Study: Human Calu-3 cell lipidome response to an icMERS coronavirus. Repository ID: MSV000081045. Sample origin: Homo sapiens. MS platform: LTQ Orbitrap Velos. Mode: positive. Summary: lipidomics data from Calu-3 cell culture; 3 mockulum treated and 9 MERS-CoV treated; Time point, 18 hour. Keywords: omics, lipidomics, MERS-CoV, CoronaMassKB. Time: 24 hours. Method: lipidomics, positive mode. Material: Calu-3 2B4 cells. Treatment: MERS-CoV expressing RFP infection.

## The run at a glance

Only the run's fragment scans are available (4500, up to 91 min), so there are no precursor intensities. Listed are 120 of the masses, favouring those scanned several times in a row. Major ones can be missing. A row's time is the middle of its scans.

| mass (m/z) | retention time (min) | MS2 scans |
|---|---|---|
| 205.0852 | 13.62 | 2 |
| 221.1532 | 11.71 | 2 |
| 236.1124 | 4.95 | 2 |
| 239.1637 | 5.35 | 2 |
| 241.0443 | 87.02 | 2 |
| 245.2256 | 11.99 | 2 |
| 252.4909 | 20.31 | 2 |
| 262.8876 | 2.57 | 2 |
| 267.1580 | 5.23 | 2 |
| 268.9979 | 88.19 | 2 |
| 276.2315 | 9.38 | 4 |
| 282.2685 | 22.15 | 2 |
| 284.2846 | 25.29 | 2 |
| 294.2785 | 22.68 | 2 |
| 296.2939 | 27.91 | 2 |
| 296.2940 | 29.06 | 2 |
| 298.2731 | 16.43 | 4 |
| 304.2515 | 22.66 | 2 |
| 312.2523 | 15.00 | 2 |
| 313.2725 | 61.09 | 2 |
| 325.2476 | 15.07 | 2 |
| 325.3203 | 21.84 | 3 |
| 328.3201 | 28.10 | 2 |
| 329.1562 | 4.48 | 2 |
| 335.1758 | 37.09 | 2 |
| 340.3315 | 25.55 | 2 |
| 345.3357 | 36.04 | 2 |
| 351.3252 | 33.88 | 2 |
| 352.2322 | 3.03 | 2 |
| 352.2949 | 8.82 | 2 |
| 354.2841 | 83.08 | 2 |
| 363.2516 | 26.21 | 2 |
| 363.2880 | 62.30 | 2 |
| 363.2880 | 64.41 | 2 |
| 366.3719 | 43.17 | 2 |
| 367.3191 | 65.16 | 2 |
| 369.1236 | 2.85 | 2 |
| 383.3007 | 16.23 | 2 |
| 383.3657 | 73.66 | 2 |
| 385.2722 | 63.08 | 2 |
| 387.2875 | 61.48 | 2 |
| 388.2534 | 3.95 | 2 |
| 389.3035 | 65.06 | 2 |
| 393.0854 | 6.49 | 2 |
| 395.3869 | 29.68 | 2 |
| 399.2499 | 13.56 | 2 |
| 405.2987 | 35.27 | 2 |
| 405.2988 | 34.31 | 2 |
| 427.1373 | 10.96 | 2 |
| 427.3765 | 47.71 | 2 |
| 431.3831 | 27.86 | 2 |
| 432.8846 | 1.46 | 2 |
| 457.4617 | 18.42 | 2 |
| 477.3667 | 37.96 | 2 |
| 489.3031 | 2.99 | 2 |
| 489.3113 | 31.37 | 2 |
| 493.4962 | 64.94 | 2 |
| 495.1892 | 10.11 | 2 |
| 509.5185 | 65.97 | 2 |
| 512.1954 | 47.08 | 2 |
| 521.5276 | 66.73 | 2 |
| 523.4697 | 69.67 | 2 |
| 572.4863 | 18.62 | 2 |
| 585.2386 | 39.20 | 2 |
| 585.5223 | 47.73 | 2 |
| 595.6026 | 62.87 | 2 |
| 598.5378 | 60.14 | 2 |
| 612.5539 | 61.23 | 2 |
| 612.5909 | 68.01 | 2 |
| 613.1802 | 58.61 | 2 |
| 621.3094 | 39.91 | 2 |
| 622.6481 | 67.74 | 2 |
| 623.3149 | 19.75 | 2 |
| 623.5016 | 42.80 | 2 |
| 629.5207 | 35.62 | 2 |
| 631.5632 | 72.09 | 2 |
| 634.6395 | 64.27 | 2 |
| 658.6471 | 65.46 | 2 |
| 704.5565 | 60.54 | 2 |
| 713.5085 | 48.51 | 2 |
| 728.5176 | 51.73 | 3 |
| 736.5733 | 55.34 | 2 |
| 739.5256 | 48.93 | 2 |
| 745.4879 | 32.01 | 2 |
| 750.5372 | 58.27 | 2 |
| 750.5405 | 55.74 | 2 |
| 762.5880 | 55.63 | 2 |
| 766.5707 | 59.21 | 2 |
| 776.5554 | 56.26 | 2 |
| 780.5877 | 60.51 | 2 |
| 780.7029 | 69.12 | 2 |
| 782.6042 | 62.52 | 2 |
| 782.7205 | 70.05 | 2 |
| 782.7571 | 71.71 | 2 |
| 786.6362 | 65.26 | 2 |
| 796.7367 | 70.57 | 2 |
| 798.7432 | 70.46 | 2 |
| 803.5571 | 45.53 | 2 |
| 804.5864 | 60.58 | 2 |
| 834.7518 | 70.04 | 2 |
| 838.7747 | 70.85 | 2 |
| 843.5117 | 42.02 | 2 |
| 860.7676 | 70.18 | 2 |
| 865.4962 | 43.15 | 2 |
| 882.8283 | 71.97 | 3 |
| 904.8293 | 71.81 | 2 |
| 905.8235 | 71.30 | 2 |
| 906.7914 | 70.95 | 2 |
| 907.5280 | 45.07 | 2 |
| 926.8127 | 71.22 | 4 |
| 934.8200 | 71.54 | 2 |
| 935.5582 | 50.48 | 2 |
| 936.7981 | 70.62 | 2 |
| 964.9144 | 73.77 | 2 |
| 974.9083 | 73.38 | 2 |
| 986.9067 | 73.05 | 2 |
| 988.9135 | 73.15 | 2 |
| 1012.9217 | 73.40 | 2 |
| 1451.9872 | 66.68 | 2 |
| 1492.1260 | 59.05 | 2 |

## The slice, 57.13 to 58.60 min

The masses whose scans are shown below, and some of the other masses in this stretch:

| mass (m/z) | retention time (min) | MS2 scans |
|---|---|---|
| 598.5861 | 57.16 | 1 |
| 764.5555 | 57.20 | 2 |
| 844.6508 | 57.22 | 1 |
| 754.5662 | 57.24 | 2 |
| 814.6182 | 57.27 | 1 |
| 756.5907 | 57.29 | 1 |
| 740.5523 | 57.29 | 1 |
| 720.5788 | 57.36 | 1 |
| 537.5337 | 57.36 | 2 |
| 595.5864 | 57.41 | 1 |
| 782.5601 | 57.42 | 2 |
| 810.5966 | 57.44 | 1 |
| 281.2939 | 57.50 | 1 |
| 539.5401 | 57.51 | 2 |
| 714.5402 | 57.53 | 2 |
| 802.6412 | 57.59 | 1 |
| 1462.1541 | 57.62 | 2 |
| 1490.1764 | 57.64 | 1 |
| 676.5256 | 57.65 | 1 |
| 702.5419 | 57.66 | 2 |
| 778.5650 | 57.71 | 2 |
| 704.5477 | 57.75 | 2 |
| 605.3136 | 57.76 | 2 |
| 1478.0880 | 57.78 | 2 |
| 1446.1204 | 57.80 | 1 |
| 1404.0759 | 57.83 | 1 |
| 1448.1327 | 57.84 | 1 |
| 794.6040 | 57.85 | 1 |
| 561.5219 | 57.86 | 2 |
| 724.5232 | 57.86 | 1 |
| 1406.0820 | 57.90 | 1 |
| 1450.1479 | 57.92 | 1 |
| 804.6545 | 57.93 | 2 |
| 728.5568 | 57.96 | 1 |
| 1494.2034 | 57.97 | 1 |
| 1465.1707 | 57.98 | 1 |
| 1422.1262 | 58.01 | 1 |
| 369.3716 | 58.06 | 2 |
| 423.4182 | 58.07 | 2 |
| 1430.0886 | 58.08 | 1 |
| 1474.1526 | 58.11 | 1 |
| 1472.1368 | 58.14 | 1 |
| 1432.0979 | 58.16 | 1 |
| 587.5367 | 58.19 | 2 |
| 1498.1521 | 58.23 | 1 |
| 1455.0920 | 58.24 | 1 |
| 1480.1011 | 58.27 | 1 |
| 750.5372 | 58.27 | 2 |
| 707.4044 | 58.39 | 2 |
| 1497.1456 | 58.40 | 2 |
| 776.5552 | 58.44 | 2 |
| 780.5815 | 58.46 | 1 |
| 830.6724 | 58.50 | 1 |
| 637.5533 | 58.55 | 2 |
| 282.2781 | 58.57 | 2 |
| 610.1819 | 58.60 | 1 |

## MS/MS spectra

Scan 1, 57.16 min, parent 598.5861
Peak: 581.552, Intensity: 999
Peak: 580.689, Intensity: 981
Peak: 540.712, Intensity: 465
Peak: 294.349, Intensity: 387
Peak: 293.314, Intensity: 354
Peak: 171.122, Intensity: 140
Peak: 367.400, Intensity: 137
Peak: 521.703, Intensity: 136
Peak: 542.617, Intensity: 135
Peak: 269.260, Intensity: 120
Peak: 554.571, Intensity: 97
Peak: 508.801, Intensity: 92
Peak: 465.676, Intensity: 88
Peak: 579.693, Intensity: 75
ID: Reads as inorganic or metal-containing ion. Confidence 0.65.

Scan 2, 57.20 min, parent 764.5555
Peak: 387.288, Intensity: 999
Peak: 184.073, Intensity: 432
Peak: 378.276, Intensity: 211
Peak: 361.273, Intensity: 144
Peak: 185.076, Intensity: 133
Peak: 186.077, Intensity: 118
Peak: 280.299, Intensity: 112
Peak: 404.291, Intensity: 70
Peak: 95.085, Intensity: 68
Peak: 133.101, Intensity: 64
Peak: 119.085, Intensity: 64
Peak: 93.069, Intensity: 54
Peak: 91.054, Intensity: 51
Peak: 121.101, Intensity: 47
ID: Composition C44H79NO7P+; not identified further. Confidence 1.00. Likely class: Glycerophospholipids.
Peak formulas, by exact mass:
  91.054: C7H7+
  93.069: C7H9+
  95.085: C7H11+
  119.085: C9H11+
  121.101: C9H13+
  133.101: C10H13+
  184.073: C5H15NO4P+
  280.299: C19H38N+
  361.273: C23H37O3+
  378.276: C19H41NO4P+
  387.288: C25H39O3+
  404.291: C21H43NO4P+

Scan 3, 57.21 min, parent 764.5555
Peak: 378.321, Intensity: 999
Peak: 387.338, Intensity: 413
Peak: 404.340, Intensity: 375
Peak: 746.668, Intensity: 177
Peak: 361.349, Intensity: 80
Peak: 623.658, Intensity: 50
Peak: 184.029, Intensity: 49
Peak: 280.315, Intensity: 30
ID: Composition C44H79NO7P+; not identified further. A better scan would help confirm this.

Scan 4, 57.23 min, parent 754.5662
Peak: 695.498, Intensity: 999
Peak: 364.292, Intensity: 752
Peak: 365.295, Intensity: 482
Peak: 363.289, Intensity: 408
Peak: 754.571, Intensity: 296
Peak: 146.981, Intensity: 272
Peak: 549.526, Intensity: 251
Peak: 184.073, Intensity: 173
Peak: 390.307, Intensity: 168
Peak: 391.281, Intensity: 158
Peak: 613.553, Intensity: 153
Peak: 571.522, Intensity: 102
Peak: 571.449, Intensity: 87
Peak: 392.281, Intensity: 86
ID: Best ion formula, uncertain: C41H82NNaO7P+. The call may need more than this one scan. Confidence 0.61.
Peak formulas, by exact mass:
  146.981: C2H5NaO4P+
  363.289: C23H39O3+
  391.281: C22H40NaO4+
  549.526: C39H67N+•
  571.449: C33H64O5P+
  613.553: C39H74NaO3+
  695.498: C38H73NaO7P+ (C3H9N lost)
  754.571: C41H82NNaO7P+ precursor

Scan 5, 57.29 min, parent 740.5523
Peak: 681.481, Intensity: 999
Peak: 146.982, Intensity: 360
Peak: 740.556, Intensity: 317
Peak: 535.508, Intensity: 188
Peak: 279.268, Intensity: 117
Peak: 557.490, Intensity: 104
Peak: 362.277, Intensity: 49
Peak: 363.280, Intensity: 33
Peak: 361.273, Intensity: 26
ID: C40H80NNaO7P+; most likely C40H80NO7P as [M+Na]+. No structure assigned. Confidence 0.86. Likely class: Glycerophospholipids.
Peak formulas, by exact mass:
  146.982: C2H5NaO4P+
  279.268: C19H35O+
  535.508: C35H67O3+
  681.481: C37H71NaO7P+ (C3H9N lost)
  740.556: C40H80NNaO7P+ precursor

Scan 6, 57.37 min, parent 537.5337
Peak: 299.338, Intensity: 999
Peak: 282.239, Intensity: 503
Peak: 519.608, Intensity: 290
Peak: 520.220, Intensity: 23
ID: Best ion formula, uncertain: C34H69N2O2+. A better scan would help confirm this. Much of the strong signal is not assigned to this ion.

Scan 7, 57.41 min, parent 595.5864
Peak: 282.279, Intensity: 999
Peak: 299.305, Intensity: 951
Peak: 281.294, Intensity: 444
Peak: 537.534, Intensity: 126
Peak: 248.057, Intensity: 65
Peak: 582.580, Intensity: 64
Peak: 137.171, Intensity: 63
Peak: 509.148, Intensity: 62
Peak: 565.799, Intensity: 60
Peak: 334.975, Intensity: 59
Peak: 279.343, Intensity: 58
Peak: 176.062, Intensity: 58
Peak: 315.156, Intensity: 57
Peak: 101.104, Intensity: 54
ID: Ranked ion formulas (unconfirmed): C36H75N4O2+ 0.23.

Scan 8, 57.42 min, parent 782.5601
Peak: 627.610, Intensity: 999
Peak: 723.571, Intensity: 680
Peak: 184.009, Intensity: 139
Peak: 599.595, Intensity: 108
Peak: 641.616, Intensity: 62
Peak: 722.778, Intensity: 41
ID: Best ion formula, uncertain: C42H82NNaO8P+. A better scan would help confirm this.

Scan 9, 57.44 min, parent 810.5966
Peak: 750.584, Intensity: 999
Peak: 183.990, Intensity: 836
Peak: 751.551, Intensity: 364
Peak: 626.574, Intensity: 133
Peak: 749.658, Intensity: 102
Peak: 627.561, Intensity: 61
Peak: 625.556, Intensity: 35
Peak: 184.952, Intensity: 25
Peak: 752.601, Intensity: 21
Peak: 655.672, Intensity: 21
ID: Best ion formula, uncertain: C46H85NO8P+. A better scan would help confirm this.

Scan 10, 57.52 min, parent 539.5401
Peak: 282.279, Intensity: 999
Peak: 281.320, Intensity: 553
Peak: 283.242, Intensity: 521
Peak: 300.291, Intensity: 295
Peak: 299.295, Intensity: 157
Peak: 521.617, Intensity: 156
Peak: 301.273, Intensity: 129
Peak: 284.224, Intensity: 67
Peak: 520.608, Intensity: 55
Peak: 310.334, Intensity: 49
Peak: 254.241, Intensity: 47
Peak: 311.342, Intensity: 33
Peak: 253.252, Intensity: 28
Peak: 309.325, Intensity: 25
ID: Best ion formula, uncertain: C34H69N2O2+. The selected precursor is its M+2 isotope peak. Confidence 0.61.

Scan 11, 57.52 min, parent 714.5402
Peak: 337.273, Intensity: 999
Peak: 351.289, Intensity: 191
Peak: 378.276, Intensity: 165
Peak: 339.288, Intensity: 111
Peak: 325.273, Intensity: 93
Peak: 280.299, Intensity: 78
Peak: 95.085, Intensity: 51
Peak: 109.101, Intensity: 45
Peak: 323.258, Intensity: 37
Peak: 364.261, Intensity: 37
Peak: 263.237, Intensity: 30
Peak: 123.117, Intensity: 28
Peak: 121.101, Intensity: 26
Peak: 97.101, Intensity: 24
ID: Composition C40H77NO7P+; not identified further. Confidence 0.99. Likely class: Glycerophospholipids.
Peak formulas, by exact mass:
  95.085: C7H11+
  109.101: C8H13+
  280.299: C19H38N+
  325.273: C20H37O3+
  337.273: C21H37O3+
  339.288: C21H39O3+
  351.289: C22H39O3+
  378.276: C19H41NO4P+

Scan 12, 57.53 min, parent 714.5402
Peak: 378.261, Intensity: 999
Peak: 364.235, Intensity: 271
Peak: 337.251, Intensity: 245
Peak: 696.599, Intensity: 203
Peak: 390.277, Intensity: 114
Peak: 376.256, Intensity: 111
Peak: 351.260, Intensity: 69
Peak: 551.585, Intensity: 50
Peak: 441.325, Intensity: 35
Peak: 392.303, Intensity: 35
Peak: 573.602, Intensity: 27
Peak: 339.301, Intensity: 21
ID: Composition C40H77NO7P+; not identified further. A better scan would help confirm this.

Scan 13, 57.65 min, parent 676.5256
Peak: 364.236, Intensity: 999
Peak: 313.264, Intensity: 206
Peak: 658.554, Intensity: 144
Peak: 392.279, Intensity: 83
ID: Composition C37H75NO7P+; not identified further. Confidence 0.97. Likely class: Glycerophospholipids.

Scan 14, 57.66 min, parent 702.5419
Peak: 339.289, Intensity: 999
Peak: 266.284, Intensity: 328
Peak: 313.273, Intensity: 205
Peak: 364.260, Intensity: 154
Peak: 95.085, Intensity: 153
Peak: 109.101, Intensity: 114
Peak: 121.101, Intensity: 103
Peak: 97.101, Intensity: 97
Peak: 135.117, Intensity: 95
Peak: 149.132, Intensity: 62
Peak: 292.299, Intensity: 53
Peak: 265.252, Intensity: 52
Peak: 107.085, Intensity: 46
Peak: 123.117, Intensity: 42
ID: C39H77NO7P+; most likely C39H76NO7P as [M+H]+. No structure assigned. Confidence 0.95. Likely class: Glycerophospholipids.
Peak formulas, by exact mass:
  95.085: C7H11+
  97.101: C7H13+
  107.085: C8H11+
  109.101: C8H13+
  121.101: C9H13+
  123.117: C9H15+
  135.117: C10H15+
  149.132: C11H17+
  265.252: C18H33O+
  266.284: C18H36N+
  292.299: C20H38N+
  313.273: C19H37O3+
  339.289: C21H39O3+
  364.260: C18H39NO4P+

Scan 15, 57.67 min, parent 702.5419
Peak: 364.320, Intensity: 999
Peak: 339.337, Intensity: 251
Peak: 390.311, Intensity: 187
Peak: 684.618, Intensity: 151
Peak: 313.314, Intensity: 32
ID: Best ion formula, uncertain: C39H77NO7P+. A better scan would help confirm this. Confidence 0.70.
Peak formulas, by exact mass:
  364.320: C23H42NO2+
  390.311: C21H45NO3P+

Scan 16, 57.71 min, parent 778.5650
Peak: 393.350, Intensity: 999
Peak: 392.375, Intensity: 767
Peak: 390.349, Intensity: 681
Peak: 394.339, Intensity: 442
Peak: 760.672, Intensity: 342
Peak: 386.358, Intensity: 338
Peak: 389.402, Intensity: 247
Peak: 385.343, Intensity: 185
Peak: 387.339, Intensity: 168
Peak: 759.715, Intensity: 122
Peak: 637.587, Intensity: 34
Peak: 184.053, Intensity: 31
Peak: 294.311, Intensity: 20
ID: Best ion formula, uncertain: C45H79NO7P+. The selected precursor is its M+2 isotope peak.

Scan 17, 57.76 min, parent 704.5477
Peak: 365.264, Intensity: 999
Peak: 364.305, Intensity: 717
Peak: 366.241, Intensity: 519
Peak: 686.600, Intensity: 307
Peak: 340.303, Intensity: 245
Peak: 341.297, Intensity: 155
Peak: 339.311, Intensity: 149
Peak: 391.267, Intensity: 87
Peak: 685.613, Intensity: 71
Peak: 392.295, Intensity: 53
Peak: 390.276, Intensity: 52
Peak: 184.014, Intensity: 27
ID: Best ion formula, uncertain: C39H77NO7P+. The selected precursor is its M+2 isotope peak.

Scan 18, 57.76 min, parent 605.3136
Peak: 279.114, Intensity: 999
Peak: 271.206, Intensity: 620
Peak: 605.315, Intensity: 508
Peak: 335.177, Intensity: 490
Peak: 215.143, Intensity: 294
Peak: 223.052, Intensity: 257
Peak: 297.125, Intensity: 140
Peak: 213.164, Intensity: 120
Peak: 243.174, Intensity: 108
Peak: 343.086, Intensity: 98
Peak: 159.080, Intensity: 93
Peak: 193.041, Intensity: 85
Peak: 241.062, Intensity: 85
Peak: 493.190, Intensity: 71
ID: Neutral formula C33H50O6P2 ([M+H]+); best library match Bis (2,4-di-tert-butylphenyl) pentaerythritol diphosphite, SMILES CC(C)(C)c1ccc(OP2OCC3(CO2)COP(Oc2ccc(C(C)(C)C)cc2C(C)(C)C)OC3)c(C(C)(C)C)c1.
Peak formulas, by exact mass:
  159.080: C11H11O+
  213.164: C16H21+
  215.143: C15H19O+
  223.052: C11H12O3P+
  243.174: C17H23O+
  271.206: C19H27O+
  279.114: C15H20O3P+
  335.177: C19H28O3P+
  605.315: C33H51O6P2+ precursor

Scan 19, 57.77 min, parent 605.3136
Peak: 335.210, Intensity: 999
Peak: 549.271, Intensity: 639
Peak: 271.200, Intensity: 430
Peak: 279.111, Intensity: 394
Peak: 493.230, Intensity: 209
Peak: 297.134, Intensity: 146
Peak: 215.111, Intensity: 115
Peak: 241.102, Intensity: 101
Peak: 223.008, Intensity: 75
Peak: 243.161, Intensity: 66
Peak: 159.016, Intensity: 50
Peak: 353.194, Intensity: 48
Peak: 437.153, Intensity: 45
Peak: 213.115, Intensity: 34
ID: Composition C33H51O6P2+; not identified further. A better scan would help confirm this.

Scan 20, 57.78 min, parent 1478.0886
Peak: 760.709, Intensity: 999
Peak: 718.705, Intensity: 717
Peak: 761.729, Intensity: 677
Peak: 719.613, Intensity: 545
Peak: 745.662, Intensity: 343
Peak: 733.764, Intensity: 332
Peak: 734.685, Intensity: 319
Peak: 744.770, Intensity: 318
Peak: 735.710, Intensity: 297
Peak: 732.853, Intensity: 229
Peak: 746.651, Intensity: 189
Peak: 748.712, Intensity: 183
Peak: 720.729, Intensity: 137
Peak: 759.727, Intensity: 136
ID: Composition C82H156N2NaO14P2+; not identified further. Another ion of the same compound would help confirm this. Much of the strong signal is not assigned to this ion.

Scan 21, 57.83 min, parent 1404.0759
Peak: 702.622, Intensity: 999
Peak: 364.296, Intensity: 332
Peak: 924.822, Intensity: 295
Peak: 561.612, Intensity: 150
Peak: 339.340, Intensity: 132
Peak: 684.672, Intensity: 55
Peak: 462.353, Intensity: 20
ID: Composition C78H153N2O14P2+; not identified further. Another ion of the same compound would help confirm this. Much of the strong signal is not assigned to this ion.

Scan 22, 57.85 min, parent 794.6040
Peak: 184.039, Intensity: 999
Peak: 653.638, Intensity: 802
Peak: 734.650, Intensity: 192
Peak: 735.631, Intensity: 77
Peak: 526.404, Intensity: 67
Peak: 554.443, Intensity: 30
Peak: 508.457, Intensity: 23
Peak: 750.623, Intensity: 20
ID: A weak lead: PC 38:3, C46H86NO8P, [M+H-H2O]+. A better scan would help confirm this. Confidence 0.67.
Peak formulas, by exact mass:
  184.039: C11H6NO2+

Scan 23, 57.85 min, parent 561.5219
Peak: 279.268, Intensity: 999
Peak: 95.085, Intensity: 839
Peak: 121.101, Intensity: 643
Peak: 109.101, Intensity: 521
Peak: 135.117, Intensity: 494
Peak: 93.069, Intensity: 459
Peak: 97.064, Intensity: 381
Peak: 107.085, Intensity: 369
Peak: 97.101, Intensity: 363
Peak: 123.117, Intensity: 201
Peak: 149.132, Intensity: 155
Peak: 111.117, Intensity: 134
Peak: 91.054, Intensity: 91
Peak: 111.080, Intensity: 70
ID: Best ion formula, uncertain: C37H69O3+. Confidence 0.87.
Peak formulas, by exact mass:
  91.054: C7H7+
  93.069: C7H9+
  95.085: C7H11+
  97.064: C6H9O+
  97.101: C7H13+
  107.085: C8H11+
  109.101: C8H13+
  111.080: C7H11O+
  111.117: C8H15+
  121.101: C9H13+
  123.117: C9H15+
  135.117: C10H15+
  149.132: C11H17+
  279.268: C19H35O+

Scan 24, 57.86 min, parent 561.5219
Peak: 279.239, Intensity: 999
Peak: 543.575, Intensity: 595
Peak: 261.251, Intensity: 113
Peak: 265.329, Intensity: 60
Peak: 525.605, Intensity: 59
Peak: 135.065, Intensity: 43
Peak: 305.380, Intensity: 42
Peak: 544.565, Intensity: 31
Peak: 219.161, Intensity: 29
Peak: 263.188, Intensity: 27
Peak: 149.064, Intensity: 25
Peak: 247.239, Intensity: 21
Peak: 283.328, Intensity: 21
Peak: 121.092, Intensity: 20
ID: Best ion formula, uncertain: C37H69O3+. A better scan would help confirm this. Much of the strong signal is not assigned to this ion.

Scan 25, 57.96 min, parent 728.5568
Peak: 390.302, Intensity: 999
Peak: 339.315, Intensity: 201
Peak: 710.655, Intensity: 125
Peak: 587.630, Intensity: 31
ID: A weak lead: PE 36:1, C41H80NO8P, [M+H-H2O]+. A better scan would help confirm this. Confidence 0.70.

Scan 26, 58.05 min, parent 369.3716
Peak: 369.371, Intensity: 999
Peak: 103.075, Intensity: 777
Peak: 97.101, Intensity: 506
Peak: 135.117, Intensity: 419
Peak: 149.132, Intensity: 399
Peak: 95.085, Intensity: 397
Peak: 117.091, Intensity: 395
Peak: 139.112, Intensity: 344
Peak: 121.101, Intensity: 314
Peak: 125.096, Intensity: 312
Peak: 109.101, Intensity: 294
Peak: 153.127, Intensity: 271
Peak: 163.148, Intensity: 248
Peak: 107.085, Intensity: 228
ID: Best ion formula, uncertain: C24H49O2+. Confidence 0.89. Likely class: Fatty Acyls.
Peak formulas, by exact mass:
  95.085: C7H11+
  97.101: C7H13+
  103.075: C5H11O2+
  107.085: C8H11+
  109.101: C8H13+
  117.091: C6H13O2+
  121.101: C9H13+
  125.096: C8H13O+
  135.117: C10H15+
  139.112: C9H15O+
  149.132: C11H17+
  153.127: C10H17O+
  163.148: C12H19+
  369.371: C24H49O2+ precursor

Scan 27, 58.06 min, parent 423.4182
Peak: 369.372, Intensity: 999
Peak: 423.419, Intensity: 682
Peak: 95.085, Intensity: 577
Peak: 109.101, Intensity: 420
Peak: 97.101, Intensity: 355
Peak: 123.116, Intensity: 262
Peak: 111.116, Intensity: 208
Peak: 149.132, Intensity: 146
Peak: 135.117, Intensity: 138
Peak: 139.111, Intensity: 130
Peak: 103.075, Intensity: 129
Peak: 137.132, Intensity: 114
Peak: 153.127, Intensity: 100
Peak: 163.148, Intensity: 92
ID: Level 4: C28H55O2+.
Peak formulas, by exact mass:
  95.085: C7H11+
  97.101: C7H13+
  103.075: C5H11O2+
  109.101: C8H13+
  111.116: C8H15+
  123.116: C9H15+
  135.117: C10H15+
  137.132: C10H17+
  139.111: C9H15O+
  149.132: C11H17+
  153.127: C10H17O+
  163.148: C12H19+
  369.372: C24H49O2+ (C4H6 lost)
  423.419: C28H55O2+ precursor

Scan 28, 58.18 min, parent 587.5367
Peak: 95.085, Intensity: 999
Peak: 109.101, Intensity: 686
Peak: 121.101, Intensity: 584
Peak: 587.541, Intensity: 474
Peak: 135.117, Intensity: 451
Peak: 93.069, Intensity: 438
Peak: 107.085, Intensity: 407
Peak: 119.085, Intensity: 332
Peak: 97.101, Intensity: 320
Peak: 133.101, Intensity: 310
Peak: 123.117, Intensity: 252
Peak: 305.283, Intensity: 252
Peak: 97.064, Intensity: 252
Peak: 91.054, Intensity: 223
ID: Best ion formula, uncertain: C39H71O3+. Confidence 0.71.
Peak formulas, by exact mass:
  91.054: C7H7+
  93.069: C7H9+
  95.085: C7H11+
  97.064: C6H9O+
  97.101: C7H13+
  107.085: C8H11+
  109.101: C8H13+
  119.085: C9H11+
  121.101: C9H13+
  123.117: C9H15+
  133.101: C10H13+
  135.117: C10H15+
  305.283: C21H37O+
  587.541: C39H71O3+ precursor

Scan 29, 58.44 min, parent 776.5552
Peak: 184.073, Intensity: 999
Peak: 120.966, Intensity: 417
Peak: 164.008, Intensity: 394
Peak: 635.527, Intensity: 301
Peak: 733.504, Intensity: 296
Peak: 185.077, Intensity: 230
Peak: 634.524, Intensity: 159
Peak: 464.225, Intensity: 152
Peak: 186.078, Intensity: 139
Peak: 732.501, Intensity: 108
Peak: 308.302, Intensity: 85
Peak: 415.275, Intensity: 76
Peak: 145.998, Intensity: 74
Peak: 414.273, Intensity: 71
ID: The ion is best explained as C45H79NO7P+.
Peak formulas, by exact mass:
  184.073: C5H15NO4P+
  635.527: C42H69NO3+•
  733.504: C42H72NO7P+•

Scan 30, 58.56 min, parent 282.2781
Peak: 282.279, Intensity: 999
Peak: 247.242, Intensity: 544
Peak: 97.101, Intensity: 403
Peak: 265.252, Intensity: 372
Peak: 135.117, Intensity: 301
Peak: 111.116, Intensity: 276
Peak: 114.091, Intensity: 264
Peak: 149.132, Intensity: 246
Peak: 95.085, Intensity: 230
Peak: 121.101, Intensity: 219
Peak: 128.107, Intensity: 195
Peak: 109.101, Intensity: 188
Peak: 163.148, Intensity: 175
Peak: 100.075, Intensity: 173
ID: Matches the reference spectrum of FA 18:1 amide: C18H35NO, ion [M+H]+. Double-bond position and branching are not determined. Belongs to fatty acid amide.
Peak formulas, by exact mass:
  95.085: C7H11+
  97.101: C7H13+
  100.075: C5H10NO+
  109.101: C8H13+
  111.116: C8H15+
  114.091: C6H12NO+
  121.101: C9H13+
  128.107: C7H14NO+
  135.117: C10H15+
  149.132: C11H17+
  247.242: C18H31+ (H2O + NH3 lost)
  265.252: C18H33O+ (NH3 lost)
  282.279: C18H36NO+ precursor

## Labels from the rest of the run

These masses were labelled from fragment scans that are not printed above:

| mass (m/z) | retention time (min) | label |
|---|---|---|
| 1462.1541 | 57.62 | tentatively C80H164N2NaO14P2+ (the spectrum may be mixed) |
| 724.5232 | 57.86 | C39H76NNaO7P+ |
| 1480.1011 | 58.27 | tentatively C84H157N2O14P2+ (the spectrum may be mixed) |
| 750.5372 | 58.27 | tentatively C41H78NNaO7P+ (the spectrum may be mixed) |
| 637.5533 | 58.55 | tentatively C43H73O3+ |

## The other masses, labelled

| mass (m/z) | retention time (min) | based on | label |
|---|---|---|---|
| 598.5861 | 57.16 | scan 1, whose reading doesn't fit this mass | unassigned |
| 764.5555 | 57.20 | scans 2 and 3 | C44H79NO7P+ |
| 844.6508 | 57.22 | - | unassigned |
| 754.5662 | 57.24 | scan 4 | tentatively C41H82NNaO7P+ |
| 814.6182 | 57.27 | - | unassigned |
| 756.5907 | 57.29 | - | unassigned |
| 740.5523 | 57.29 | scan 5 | probably C40H80NO7P [M+Na]+ |
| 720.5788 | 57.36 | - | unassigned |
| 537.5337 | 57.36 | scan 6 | tentatively C34H69N2O2+ (the spectrum may be mixed) |
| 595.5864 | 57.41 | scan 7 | unassigned |
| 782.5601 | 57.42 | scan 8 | tentatively C42H82NNaO8P+ |
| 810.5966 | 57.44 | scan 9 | tentatively C46H85NO8P+ |
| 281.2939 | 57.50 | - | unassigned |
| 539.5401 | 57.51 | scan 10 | perhaps an isotope peak of C34H69N2O2+ |
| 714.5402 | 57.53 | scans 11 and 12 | C40H77NO7P+ |
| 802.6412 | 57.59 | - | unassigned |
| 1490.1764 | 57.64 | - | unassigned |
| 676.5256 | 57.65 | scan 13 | C37H75NO7P+ |
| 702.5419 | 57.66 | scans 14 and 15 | probably C39H76NO7P [M+H]+ |
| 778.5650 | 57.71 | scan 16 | perhaps an isotope peak of C45H79NO7P+ |
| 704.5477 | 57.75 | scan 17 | perhaps an isotope peak of C39H77NO7P+ |
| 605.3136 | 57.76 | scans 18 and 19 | putatively Bis (2,4-di-tert-butylphenyl) pentaerythritol diphosphite, C33H50O6P2 [M+H]+, usually a lab contaminant |
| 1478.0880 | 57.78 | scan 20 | probably C82H156N2NaO14P2+ (the spectrum may be mixed) |
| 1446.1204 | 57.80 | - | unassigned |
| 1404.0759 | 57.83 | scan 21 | probably C78H153N2O14P2+ (the spectrum may be mixed) |
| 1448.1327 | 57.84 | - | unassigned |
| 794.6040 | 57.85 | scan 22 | tentatively PC 38:3, C46H86NO8P [M+H-H2O]+ |
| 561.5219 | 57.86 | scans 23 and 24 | tentatively C37H69O3+ |
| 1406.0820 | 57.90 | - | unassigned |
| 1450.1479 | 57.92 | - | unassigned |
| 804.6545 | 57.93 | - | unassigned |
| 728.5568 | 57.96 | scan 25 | tentatively PE 36:1, C41H80NO8P [M+H-H2O]+ |
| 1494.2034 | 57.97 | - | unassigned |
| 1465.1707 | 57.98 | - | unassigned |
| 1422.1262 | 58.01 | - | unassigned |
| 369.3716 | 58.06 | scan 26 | tentatively C24H49O2+ |
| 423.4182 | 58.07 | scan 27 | C28H55O2+ |
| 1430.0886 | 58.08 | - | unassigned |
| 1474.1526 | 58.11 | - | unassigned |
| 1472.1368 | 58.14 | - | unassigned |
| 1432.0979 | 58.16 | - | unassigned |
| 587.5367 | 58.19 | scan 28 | tentatively C39H71O3+ |
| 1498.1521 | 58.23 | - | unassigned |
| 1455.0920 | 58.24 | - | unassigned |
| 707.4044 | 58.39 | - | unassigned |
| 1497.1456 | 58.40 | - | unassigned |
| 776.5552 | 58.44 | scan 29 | C45H79NO7P+ |
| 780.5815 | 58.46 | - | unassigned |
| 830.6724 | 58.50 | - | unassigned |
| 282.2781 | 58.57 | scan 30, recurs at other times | putatively FA 18:1 amide, C18H35NO [M+H]+, usually a lab contaminant (perhaps background, or a peak's tail) |
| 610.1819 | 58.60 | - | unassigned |